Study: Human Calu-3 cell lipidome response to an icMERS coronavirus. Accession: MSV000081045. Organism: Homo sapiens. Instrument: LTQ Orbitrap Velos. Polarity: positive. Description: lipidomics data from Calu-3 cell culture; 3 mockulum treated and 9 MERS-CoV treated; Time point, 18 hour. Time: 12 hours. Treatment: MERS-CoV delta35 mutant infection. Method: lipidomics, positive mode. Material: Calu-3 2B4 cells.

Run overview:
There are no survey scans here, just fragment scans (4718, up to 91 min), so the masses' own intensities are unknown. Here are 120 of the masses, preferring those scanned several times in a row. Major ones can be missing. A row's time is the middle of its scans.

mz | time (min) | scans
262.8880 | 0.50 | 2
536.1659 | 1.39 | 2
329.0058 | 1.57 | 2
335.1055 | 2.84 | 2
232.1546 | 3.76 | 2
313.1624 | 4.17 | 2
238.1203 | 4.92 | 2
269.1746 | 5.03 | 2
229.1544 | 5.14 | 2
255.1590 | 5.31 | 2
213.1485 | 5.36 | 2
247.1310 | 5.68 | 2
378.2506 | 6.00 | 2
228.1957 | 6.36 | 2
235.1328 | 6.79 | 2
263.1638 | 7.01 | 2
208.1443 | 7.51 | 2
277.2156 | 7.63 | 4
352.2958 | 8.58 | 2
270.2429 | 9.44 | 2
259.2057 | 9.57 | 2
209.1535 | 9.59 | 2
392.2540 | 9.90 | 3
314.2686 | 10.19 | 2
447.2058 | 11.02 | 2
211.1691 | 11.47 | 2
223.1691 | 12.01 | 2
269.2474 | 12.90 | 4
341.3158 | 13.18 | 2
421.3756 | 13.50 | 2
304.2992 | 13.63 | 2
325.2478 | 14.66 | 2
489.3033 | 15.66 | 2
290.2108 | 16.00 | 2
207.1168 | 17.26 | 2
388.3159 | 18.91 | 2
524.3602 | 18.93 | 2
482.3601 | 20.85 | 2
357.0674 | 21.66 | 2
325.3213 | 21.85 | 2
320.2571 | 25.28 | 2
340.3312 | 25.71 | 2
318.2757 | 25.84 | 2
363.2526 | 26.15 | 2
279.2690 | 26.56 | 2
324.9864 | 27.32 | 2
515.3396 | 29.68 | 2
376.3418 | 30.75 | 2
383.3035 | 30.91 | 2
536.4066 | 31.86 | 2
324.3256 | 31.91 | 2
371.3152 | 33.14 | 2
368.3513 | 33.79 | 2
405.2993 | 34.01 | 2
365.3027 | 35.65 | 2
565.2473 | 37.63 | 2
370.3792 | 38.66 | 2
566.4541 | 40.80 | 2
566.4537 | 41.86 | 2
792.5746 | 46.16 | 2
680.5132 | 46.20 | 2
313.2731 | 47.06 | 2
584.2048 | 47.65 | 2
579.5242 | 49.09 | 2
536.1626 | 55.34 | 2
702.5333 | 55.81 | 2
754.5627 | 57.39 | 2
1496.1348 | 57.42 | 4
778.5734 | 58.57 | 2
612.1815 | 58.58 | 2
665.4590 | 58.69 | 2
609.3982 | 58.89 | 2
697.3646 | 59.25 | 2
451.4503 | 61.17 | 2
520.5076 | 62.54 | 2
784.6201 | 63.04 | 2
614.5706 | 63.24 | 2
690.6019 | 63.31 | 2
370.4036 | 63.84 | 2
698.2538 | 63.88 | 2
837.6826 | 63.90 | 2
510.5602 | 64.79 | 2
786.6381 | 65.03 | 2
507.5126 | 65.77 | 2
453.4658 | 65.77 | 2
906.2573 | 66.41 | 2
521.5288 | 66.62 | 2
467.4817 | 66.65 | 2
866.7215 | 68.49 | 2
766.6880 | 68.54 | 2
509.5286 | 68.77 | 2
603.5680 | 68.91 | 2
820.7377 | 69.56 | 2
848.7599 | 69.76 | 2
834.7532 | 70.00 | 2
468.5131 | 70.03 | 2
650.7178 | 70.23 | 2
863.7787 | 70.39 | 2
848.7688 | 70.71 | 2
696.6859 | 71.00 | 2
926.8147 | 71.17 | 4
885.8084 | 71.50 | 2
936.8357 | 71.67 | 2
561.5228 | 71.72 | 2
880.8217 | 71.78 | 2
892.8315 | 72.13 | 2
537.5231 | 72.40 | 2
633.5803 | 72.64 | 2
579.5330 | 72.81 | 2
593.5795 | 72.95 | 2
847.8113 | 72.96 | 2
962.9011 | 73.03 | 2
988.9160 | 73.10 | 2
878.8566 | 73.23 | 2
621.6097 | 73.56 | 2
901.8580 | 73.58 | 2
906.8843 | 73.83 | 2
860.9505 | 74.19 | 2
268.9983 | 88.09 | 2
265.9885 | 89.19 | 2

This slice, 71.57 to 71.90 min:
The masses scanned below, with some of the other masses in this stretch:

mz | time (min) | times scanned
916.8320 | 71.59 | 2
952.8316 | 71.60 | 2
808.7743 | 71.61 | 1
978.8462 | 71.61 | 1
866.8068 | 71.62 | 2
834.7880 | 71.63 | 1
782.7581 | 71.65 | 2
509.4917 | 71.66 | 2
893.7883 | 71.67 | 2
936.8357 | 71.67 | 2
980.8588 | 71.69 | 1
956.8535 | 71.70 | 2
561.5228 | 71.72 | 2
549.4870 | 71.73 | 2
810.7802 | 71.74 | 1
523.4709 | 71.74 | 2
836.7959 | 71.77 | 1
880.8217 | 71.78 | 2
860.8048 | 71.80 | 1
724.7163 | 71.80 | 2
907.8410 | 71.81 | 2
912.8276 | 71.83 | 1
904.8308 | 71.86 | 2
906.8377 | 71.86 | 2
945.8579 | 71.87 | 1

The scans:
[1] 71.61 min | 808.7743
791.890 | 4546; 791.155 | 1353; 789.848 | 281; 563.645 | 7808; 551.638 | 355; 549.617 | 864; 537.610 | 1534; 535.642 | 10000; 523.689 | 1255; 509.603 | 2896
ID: Best ion formula, uncertain: C51H102NO5+. A better scan would help confirm this.

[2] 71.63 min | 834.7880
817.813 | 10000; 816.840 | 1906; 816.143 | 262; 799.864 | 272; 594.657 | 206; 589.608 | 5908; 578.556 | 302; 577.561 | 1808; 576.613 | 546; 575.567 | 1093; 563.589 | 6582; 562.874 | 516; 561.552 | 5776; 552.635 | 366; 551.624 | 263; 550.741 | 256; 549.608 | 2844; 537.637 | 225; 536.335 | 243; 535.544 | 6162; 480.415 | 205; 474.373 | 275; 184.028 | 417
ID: Best ion formula, uncertain: C53H104NO5+. A better scan would help confirm this.

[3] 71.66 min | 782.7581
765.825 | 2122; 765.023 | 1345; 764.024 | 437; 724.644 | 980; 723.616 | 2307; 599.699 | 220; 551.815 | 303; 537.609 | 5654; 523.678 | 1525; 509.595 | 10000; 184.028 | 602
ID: Best ion formula, uncertain: C49H100NO5+. A better scan would help confirm this.

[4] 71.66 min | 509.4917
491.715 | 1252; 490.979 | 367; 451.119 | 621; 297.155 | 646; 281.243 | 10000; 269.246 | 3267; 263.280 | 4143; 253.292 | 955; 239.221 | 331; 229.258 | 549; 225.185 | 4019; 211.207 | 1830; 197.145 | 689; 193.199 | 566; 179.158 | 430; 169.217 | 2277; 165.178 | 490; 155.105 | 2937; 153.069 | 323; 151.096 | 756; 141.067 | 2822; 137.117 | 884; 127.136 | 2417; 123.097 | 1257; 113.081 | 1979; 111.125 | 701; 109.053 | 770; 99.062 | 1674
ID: Best ion formula, uncertain: C33H65O3+. A better scan would help confirm this. Some main peaks are unassigned, so the spectrum may be mixed.

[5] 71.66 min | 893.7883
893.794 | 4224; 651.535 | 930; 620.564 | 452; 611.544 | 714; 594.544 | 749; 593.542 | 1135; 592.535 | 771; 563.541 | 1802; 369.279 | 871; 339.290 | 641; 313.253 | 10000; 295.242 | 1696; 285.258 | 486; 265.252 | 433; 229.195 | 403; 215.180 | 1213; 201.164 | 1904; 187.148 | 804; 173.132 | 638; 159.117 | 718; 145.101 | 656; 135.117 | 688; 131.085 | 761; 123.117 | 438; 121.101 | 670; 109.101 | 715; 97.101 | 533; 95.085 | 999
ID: Low-mass fragments fit 173.132 C13H17+, 159.117 C12H15+, 145.101 C11H13+, 135.117 C10H15+, 131.085 C10H11+, 121.101 C9H13+, 109.101 C8H13+, 97.101 C7H13+, 95.085 C7H11+.

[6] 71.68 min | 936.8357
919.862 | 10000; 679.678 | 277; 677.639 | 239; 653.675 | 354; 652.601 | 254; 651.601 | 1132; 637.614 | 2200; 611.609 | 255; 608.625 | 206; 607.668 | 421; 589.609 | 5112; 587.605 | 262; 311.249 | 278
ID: Best ion formula, uncertain: C61H110NO5+. A better scan would help confirm this.

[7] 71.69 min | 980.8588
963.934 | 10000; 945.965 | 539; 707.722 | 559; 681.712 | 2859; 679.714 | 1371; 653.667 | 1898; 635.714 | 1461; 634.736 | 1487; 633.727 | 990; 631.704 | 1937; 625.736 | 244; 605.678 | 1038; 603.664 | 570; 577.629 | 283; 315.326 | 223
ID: Best ion formula, uncertain: C63H114NO6+. A better scan would help confirm this.

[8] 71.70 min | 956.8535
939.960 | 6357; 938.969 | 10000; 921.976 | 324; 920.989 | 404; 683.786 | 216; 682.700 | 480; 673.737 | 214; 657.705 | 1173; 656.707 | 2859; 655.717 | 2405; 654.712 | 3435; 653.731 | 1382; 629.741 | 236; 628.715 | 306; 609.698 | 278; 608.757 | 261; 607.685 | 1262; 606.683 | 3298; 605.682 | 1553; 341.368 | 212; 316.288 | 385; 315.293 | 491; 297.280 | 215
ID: Best ion formula, uncertain: C61H112NO6+. The selected precursor is its M+2 isotope peak.

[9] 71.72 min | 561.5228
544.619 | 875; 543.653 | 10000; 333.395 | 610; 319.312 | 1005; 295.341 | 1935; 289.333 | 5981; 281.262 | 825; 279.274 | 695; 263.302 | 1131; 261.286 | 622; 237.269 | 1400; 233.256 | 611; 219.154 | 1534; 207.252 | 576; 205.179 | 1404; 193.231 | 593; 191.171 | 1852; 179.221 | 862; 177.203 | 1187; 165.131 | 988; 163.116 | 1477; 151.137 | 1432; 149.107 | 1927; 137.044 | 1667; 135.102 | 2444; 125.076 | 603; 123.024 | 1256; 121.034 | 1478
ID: Low-mass fragments fit 149.107 C9H13N2+, 135.102 C6H15O3+.

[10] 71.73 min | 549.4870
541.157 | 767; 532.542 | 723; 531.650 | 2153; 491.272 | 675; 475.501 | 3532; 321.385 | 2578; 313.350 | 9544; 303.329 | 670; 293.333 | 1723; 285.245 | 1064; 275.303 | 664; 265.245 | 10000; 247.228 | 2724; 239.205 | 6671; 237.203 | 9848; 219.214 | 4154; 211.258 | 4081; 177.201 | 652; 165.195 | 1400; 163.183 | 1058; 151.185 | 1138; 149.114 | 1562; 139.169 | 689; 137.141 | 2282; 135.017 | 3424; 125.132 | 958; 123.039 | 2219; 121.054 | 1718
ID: Ion formula C35H65O4+; adduct and structure open. A better scan would help confirm this. Some main peaks are unassigned, so the spectrum may be mixed.

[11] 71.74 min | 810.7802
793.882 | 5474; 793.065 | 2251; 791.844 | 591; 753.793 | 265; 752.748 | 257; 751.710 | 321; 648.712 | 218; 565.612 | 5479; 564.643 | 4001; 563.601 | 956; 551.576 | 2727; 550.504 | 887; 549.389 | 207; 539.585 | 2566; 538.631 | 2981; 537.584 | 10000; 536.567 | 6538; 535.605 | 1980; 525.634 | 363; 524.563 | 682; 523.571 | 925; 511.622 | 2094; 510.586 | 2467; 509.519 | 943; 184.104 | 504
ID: Best ion formula, uncertain: C51H102NO5+. The selected precursor is its M+2 isotope peak.

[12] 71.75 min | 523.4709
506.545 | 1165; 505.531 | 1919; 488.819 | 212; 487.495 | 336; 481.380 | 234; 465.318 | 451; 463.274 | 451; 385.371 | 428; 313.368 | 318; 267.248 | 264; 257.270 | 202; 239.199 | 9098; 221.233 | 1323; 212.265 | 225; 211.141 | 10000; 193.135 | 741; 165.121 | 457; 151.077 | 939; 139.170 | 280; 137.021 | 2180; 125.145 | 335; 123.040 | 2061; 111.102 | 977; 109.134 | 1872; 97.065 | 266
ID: Ion formula C33H63O4+; adduct and structure open. A better scan would help confirm this.

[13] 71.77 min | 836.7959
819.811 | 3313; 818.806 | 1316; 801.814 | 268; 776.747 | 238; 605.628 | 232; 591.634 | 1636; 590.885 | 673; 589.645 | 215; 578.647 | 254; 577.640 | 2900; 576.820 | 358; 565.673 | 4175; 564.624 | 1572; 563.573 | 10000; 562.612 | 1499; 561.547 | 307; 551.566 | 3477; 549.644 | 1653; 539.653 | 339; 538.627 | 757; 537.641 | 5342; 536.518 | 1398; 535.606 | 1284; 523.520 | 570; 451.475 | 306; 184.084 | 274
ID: Best ion formula, uncertain: C53H104NO5+. The selected precursor is its M+2 isotope peak.

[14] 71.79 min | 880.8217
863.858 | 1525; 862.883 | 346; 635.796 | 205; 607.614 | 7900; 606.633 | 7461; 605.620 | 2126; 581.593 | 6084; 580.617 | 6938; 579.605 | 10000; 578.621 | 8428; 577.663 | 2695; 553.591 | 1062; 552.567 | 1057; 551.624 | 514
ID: Best ion formula, uncertain: C55H108NO6+. The selected precursor is its M+2 isotope peak. (p = 0.58)

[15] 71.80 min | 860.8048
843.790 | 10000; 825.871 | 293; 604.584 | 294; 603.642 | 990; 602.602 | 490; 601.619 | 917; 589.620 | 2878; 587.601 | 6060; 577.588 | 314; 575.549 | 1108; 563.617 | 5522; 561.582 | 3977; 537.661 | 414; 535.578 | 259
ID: Best ion formula, uncertain: C55H106NO5+. A better scan would help confirm this.

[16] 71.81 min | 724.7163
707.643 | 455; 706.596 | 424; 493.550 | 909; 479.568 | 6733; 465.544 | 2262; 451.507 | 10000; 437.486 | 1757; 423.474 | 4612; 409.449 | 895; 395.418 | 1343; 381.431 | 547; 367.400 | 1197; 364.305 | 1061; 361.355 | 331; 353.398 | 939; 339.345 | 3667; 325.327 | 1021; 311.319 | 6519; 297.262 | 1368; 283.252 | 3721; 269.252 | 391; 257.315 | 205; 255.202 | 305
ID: Best ion formula, uncertain: C46H94NO4+. A better scan would help confirm this.

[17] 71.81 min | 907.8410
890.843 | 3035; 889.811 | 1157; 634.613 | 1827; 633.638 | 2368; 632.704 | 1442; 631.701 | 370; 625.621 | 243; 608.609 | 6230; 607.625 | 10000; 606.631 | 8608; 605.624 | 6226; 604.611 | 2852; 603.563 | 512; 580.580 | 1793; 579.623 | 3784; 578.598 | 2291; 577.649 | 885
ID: Best ion formula, uncertain: C56H111N2O6+. Another ion of the same compound would help confirm this. (p = 0.75).
Peaks:
  889.811 C56H107NO6+•
  634.613 C41H80NO3+
  632.704 C44H90N+
  605.624 C41H81O2+

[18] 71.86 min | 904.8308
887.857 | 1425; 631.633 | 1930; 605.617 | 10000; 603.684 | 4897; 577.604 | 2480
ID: Best ion formula, uncertain: C57H110NO6+. Some main peaks are unassigned, so the spectrum may be mixed.

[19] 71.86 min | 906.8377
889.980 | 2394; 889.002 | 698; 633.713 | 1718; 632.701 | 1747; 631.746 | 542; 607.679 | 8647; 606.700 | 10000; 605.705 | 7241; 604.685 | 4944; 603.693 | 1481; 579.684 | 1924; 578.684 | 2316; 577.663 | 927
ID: Ion formula C57H110NO6+; adduct and structure open. The selected precursor is its M+2 isotope peak.

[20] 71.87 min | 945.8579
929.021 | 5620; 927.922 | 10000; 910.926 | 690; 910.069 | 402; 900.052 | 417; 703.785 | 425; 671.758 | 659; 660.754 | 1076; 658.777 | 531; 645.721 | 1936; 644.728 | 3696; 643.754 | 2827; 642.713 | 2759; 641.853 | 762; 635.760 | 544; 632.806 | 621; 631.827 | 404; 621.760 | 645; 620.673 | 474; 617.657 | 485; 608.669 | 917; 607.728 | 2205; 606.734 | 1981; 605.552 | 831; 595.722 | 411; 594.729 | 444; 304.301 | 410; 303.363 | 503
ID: Best ion formula, uncertain: C59H113N2O6+. Another ion of the same compound would help confirm this.

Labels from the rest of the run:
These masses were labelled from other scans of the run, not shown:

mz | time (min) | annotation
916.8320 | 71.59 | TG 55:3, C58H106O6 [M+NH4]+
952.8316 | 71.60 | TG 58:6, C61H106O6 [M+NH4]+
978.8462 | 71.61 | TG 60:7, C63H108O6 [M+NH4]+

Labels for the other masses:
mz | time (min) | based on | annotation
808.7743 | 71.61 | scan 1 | tentatively C51H102NO5+
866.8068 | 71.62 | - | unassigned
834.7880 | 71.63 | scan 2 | tentatively C53H104NO5+
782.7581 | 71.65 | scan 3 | tentatively C49H100NO5+
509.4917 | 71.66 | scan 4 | tentatively C33H65O3+ (the spectrum may be mixed)
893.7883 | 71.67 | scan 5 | unassigned
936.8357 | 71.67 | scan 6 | tentatively C61H110NO5+
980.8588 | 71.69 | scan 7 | tentatively C63H114NO6+
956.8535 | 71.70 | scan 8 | perhaps an isotope peak of C61H112NO6+
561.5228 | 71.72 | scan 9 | unassigned
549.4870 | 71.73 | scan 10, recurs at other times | probably C35H65O4+ (the spectrum may be mixed) (perhaps background, or a peak's tail)
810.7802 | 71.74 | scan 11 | perhaps an isotope peak of C51H102NO5+
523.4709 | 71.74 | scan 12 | probably C33H63O4+
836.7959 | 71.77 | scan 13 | perhaps an isotope peak of C53H104NO5+
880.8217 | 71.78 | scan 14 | perhaps an isotope peak of C55H108NO6+
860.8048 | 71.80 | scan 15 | tentatively C55H106NO5+
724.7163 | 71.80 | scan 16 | tentatively C46H94NO4+
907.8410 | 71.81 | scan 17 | tentatively C56H111N2O6+
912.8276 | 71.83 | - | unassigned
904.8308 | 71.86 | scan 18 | tentatively C57H110NO6+ (the spectrum may be mixed)
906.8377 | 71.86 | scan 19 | perhaps an isotope peak of C57H110NO6+
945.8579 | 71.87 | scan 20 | tentatively C59H113N2O6+